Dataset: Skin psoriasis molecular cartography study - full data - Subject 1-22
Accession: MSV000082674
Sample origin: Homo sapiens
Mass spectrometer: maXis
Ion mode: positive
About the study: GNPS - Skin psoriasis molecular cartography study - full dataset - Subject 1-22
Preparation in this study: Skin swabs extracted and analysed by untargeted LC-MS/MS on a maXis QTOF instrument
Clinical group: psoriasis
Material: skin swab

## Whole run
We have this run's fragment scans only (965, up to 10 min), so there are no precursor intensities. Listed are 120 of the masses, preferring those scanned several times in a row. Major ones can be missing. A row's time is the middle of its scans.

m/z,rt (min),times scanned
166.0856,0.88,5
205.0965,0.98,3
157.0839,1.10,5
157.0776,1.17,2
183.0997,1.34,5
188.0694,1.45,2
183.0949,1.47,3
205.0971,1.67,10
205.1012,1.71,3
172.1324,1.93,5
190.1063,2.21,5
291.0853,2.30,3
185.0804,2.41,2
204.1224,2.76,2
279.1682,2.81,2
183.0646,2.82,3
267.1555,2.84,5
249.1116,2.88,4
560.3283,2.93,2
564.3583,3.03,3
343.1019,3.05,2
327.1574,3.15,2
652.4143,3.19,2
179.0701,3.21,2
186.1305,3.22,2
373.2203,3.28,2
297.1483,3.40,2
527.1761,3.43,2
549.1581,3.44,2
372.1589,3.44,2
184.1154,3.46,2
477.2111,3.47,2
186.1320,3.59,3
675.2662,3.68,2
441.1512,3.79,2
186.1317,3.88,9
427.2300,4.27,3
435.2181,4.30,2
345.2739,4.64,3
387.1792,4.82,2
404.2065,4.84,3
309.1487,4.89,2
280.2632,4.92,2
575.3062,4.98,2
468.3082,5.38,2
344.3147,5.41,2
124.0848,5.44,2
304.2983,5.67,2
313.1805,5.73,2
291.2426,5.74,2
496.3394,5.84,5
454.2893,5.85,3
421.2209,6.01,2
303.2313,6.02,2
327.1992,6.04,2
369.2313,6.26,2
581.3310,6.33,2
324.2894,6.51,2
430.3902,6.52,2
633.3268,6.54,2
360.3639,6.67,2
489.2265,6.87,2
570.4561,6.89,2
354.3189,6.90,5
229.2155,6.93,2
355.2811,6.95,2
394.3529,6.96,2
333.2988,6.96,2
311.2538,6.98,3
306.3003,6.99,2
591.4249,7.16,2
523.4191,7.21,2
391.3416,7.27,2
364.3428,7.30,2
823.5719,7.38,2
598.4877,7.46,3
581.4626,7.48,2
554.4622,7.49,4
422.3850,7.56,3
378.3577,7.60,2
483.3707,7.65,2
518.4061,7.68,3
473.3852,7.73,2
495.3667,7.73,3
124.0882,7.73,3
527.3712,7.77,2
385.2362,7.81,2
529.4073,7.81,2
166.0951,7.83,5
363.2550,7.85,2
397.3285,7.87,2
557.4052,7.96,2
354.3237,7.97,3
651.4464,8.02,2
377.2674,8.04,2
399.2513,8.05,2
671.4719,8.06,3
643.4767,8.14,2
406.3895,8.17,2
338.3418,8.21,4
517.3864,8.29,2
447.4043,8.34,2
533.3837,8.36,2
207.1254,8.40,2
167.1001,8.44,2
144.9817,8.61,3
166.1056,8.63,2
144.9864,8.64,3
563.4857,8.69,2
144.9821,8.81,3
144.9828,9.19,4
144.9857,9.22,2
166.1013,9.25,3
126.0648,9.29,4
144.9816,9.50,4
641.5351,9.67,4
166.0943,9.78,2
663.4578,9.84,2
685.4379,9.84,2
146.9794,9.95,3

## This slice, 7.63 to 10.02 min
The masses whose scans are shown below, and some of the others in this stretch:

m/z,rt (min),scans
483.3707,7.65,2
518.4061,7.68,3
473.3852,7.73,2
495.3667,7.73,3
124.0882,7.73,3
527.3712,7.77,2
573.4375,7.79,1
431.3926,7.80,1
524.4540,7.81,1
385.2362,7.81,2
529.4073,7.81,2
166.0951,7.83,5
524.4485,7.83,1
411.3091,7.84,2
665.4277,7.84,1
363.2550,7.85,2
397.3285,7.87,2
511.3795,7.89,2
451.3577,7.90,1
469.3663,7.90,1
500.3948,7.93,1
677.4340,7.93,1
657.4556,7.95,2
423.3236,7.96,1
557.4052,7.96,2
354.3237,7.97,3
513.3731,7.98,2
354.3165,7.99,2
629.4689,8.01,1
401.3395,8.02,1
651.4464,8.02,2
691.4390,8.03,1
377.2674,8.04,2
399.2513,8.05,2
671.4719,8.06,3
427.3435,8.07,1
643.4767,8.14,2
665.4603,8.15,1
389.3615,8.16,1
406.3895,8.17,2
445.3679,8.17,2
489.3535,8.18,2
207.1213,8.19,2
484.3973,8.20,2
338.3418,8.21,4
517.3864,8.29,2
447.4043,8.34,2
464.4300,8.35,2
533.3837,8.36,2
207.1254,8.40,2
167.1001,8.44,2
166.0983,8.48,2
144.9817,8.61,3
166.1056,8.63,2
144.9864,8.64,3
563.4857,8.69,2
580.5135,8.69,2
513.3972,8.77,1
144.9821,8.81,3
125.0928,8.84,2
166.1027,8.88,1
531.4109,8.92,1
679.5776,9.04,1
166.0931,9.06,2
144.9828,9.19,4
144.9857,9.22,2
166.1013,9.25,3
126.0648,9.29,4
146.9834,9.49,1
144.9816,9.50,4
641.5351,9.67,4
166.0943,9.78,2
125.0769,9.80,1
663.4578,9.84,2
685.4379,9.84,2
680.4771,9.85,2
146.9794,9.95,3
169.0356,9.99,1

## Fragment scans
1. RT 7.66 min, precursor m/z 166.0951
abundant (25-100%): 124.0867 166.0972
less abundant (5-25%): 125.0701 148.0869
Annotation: The ion is C8H12N3O+.
Peaks:
- m/z 124.0867 C6H10N3+
- m/z 125.0701 C6H9N2O+
- m/z 148.0869 C8H10N3+
- m/z 166.0972 C8H12N3O+ precursor

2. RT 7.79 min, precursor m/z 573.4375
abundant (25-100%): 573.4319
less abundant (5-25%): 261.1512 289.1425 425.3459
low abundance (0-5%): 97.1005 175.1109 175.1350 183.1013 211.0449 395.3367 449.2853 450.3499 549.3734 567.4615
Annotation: Best ion formula, uncertain: C30H62NaO8+. This ion alone may not settle the call.

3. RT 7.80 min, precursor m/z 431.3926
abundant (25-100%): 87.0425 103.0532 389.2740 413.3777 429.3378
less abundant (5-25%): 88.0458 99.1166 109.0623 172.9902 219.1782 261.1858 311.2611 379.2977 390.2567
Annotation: Small ions: 99.1166 C7H15+. Formula: undetermined. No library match.

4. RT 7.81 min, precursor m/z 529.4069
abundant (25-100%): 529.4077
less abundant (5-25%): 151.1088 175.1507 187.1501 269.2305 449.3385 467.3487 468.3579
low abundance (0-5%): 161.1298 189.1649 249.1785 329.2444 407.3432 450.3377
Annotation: The ion is C28H58NaO7+. This ion alone may not settle the call.

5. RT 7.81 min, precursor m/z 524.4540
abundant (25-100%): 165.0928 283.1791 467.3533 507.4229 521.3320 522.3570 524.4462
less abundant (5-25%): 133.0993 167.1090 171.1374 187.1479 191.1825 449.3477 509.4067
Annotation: The ion is C28H62NO7+. This scan alone may not settle the call. Some main peaks are unassigned, so the spectrum may be mixed.

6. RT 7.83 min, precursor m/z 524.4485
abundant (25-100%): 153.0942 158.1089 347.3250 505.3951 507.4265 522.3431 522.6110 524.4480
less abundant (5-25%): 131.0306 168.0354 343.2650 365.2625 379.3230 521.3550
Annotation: Best ion formula, uncertain: C28H62NO7+. This scan alone may not settle the call. Some main peaks are unassigned, so the spectrum may be mixed.

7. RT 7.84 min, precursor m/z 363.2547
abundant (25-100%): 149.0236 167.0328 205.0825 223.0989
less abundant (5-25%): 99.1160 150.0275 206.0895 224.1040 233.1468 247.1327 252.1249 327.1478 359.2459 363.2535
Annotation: Best ion formula, uncertain: C22H35O4+.
Peaks:
- m/z 99.1160 C7H15+
- m/z 149.0236 C8H5O3+
- m/z 167.0328 C8H7O4+
- m/z 247.1327 C15H19O3+
- m/z 363.2535 C22H35O4+ precursor
Ranked candidates for C22H34O4 [M+H]+:
- Butyl decyl phthalate, CCCCCCCCCCOC(=O)c1ccccc1C(=O)OCCCC 0.28
- none of these 0.72

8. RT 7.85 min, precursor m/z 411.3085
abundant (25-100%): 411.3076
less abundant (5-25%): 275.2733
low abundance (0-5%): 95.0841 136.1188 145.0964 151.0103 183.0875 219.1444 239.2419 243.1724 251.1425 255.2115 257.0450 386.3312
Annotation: Best ion formula, uncertain: C24H43O5+. This scan alone may not settle the call.

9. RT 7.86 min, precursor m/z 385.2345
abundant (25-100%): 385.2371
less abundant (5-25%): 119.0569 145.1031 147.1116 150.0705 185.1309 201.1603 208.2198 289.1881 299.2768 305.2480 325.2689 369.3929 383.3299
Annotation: Best ion formula, uncertain: C22H34NaO4+.

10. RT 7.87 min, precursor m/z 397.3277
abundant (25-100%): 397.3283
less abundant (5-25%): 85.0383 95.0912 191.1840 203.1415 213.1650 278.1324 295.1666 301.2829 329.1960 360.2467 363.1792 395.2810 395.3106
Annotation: The ion is C22H46NaO4+. This ion alone may not settle the call.

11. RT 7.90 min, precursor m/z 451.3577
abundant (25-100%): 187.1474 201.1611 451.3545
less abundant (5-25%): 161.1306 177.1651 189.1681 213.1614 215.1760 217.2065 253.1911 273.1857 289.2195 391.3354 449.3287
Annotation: Best ion formula, uncertain: C31H47O2+.

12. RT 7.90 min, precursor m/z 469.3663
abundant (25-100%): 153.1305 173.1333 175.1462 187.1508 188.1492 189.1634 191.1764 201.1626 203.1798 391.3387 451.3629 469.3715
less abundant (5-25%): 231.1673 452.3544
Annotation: Small ions: 173.1333 C13H17+. Formula: undetermined. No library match.

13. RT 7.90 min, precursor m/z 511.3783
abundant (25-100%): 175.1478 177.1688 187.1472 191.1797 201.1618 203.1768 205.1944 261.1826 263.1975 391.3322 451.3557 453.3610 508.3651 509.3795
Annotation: Neutral losses: C2H4O2 to 451.3557. Formula: undetermined. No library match.

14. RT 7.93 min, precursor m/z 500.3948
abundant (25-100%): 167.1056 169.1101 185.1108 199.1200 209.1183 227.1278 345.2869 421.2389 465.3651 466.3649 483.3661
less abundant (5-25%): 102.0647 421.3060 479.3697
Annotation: Best ion formula, uncertain: C28H54NO6+.
Peaks:
- m/z 167.1056 C10H15O2+
- m/z 209.1183 C12H17O3+
- m/z 227.1278 C12H19O4+
- m/z 466.3649 C28H50O5+•
- m/z 483.3661 C28H51O6+

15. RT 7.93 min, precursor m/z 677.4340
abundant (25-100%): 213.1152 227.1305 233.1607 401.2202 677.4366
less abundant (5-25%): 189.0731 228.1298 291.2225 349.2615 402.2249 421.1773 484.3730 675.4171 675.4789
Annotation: Formula: undetermined. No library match.

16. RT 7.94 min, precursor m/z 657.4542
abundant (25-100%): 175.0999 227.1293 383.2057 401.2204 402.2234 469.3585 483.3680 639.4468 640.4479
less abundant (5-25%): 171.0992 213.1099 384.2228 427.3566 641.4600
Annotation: Best ion formula, uncertain: C36H65O10+. This scan alone may not settle the call.

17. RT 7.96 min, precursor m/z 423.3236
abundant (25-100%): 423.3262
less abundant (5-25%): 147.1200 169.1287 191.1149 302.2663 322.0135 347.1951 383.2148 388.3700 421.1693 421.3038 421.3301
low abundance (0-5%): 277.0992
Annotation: Best ion formula, uncertain: C27H44NaO2+. This ion alone may not settle the call.

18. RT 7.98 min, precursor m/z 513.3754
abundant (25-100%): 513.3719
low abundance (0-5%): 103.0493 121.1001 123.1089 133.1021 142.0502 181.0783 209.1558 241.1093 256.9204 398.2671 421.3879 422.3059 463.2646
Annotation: Best ion formula, uncertain: C33H51O4+. What was isolated is the M+2 isotope of that ion.

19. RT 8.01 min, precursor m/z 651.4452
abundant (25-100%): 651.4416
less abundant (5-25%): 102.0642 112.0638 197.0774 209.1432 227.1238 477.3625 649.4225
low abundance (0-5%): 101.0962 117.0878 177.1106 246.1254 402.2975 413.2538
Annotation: Best ion formula, uncertain: C35H64NaO9+. This ion alone may not settle the call.

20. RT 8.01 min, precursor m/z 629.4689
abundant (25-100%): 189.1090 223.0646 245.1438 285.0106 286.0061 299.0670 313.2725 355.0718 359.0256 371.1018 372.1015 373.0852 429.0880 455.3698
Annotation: Formula: undetermined. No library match.

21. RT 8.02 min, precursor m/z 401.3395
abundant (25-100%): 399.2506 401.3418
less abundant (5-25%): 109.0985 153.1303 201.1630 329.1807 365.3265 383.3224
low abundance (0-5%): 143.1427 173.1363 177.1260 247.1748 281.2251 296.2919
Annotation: Best ion formula, uncertain: C27H45O2+. This scan alone may not settle the call.

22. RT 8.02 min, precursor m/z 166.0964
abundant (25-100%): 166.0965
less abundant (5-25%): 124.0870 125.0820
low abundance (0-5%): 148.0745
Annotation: Best ion formula, uncertain: C8H12N3O+. This scan alone may not settle the call.
Peaks:
- m/z 124.0870 C6H10N3+
- m/z 166.0965 C8H12N3O+ precursor
Ranked candidates for C8H11N3O [M+H]+:
- N-(4,6-dimethylpyrimidin-2-yl)acetamide, CC(=O)Nc1nc(C)cc(C)n1 0.25
- N-(2,4-diaminophenyl)acetamide, CC(=O)Nc1ccc(N)cc1N 0.04
- none of these 0.71

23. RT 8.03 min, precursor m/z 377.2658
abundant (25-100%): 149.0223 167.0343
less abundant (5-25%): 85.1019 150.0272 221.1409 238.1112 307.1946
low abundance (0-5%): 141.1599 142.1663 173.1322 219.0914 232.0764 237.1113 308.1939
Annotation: Best ion formula, uncertain: C23H37O4+. This scan alone may not settle the call.
Peaks:
- m/z 85.1019 C6H13+
- m/z 149.0223 C8H5O3+
- m/z 167.0343 C8H7O4+
- m/z 237.1113 C13H17O4+
Ranked candidates for C23H36O4 [M+H]+:
- 2-O-decan-2-yl 1-O-pentyl benzene-1,2-dicarboxylate, CCCCCCCCC(C)OC(=O)c1ccccc1C(=O)OCCCCC 0.09
- 2-pentadecan-2-yloxycarbonylbenzoic acid, CCCCCCCCCCCCCC(C)OC(=O)c1ccccc1C(=O)O 0.06
- 2-(2,12-dimethyltridecan-3-yloxycarbonyl)benzoic acid, CC(C)CCCCCCCCC(OC(=O)c1ccccc1C(=O)O)C(C)C 0.05
- 2-(3,12-dimethyltridecan-4-yloxycarbonyl)benzoic acid, CCC(C)C(CCCCCCCC(C)C)OC(=O)c1ccccc1C(=O)O 0.05
- 2-(13-methyltetradecoxycarbonyl)benzoic acid, CC(C)CCCCCCCCCCCCOC(=O)c1ccccc1C(=O)O 0.04
- none of these 0.71

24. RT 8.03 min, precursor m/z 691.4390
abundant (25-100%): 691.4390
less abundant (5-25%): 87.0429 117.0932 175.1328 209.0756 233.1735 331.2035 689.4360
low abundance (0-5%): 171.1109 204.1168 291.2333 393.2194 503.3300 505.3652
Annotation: Small ions: 87.0429 C4H7O2+. Formula: undetermined. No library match.

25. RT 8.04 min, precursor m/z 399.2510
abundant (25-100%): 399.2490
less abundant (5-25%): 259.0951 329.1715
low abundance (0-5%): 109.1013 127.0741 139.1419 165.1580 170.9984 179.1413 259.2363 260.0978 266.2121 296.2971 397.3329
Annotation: Best ion formula, uncertain: C23H36NaO4+. This scan alone may not settle the call.

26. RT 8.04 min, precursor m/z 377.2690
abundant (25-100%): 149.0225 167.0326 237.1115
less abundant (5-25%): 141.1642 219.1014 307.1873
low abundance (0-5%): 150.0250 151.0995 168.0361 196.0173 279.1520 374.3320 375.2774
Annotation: Likely formula C23H36O4 ([M+H]+, ion C23H37O4+).
Peaks:
- m/z 141.1642 C10H21+
- m/z 149.0225 C8H5O3+
- m/z 167.0326 C8H7O4+
- m/z 219.1014 C13H15O3+
- m/z 237.1115 C13H17O4+
Ranked candidates for C23H36O4 [M+H]+:
- 1-O-decyl 4-O-(3-methylbutyl) benzene-1,4-dicarboxylate, CCCCCCCCCCOC(=O)c1ccc(C(=O)OCCC(C)C)cc1 0.09
- 4-O-decan-2-yl 1-O-pentyl benzene-1,4-dicarboxylate, CCCCCCCCC(C)OC(=O)c1ccc(C(=O)OCCCCC)cc1 0.04
- 4-O-decyl 1-O-pentyl benzene-1,4-dicarboxylate, CCCCCCCCCCOC(=O)c1ccc(C(=O)OCCCCC)cc1 0.04
- 2-O-decan-2-yl 1-O-pentyl benzene-1,2-dicarboxylate, CCCCCCCCC(C)OC(=O)c1ccccc1C(=O)OCCCCC 0.04
- none of these 0.79

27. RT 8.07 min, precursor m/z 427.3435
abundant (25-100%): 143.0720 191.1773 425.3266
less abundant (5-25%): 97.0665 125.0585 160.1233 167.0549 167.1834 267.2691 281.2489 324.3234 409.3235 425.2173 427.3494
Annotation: Best ion formula, uncertain: C25H47O5+. This scan alone may not settle the call.

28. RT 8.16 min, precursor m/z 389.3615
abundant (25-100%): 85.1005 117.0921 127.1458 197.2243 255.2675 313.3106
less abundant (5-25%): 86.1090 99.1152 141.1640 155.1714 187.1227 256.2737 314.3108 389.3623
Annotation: Best ion formula, uncertain: C23H49O4+. This scan alone may not settle the call.

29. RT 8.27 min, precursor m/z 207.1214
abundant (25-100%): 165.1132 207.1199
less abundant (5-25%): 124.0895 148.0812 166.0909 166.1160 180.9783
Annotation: The ion is C8H16N4NaO+. This ion alone may not settle the call.
Peaks:
- m/z 165.1132 C8H13N4+
- m/z 207.1199 C8H16N4NaO+ precursor

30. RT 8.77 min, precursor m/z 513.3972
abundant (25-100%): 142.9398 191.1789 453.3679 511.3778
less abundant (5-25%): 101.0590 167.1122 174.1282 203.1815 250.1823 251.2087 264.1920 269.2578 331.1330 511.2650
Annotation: The ion is C33H53O4+. This scan alone may not settle the call. Some main peaks are unassigned, so the spectrum may be mixed.

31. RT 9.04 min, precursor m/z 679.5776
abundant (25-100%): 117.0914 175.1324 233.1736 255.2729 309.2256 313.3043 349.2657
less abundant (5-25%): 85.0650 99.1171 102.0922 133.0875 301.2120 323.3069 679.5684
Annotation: Small ions: 102.0922 C5H12NO+, 99.1171 C7H15+. Formula: undetermined. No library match.

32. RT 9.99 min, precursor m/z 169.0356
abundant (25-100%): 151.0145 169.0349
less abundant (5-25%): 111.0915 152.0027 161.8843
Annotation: Best ion formula, uncertain: C5H5N4O3+.

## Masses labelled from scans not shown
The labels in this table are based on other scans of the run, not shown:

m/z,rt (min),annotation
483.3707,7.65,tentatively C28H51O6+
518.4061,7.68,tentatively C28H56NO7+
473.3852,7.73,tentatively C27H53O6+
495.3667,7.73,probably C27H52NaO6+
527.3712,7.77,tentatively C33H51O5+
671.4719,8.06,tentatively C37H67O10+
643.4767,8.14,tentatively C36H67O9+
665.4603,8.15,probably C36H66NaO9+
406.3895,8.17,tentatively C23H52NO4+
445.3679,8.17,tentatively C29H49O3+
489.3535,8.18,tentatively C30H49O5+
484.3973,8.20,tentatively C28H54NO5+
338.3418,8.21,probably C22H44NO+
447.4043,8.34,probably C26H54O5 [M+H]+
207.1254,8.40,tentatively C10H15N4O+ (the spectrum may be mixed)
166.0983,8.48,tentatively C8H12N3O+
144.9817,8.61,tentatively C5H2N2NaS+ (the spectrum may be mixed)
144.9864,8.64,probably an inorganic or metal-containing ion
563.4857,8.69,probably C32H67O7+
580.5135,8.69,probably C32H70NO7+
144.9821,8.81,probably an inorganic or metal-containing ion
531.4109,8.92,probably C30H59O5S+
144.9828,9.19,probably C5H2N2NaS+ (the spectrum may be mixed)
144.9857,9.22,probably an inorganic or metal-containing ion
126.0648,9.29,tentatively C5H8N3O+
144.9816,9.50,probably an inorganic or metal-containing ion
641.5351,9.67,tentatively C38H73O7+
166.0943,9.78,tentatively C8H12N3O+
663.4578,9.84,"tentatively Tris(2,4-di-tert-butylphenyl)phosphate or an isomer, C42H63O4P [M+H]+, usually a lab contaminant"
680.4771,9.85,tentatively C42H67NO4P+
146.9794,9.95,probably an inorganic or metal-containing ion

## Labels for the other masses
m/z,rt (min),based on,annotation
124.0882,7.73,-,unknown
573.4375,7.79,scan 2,tentatively C30H62NaO8+
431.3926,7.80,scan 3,unknown
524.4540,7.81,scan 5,probably C28H62NO7+ (the spectrum may be mixed)
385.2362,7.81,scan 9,tentatively C22H34NaO4+
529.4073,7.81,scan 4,probably C28H58NaO7+
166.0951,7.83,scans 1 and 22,C8H12N3O+
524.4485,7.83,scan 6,tentatively C28H62NO7+ (the spectrum may be mixed)
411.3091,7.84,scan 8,tentatively C24H43O5+
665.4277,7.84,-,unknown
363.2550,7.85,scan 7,tentatively C22H35O4+
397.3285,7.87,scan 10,probably C22H46NaO4+
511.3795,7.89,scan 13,unknown
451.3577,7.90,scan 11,tentatively C31H47O2+
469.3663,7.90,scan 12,unknown
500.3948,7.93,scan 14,tentatively C28H54NO6+
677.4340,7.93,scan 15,unknown
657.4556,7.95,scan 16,tentatively C36H65O10+
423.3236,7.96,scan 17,tentatively C27H44NaO2+
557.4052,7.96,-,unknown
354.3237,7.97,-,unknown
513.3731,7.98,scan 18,perhaps an isotope peak of C33H51O4+
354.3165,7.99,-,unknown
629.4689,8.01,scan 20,unknown
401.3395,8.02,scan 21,tentatively C27H45O2+
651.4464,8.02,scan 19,tentatively C35H64NaO9+
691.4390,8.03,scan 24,unknown
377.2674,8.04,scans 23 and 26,probably C23H36O4 [M+H]+
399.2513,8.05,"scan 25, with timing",probably [M+Na]+ of the molecule that gives 377.2674 (C23H36O4)
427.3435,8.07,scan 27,tentatively C25H47O5+
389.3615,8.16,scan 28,tentatively C23H49O4+
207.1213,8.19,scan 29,probably C8H16N4NaO+
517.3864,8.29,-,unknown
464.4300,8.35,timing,probably [M+NH4]+ of the molecule that gives 447.4043 (C26H54O5)
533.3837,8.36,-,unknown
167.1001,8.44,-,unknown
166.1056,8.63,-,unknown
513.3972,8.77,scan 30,probably C33H53O4+ (the spectrum may be mixed)
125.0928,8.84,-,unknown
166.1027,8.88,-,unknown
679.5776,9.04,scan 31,unknown
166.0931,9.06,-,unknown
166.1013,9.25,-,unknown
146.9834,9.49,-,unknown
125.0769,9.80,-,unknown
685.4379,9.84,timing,"probably [M+Na]+ of the molecule that gives 663.4578 (tentatively Tris(2,4-di-tert-butylphenyl)phosphate or an isomer), usually a lab contaminant"
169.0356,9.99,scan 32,tentatively C5H5N4O3+

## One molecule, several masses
- At 8.04 min, 2 masses probably come from one molecule, C23H36O4: 377.2674 [M+H]+ and 399.2513 [M+Na]+.
- At 8.34 min, 2 masses probably come from one molecule, C26H54O5: 447.4043 [M+H]+ and 464.4300 [M+NH4]+.
- At 9.84 min, 2 masses probably come from one molecule, tentatively Tris(2,4-di-tert-butylphenyl)phosphate or an isomer (C42H63O4P), usually a lab contaminant: 663.4578 [M+H]+ and 685.4379 [M+Na]+.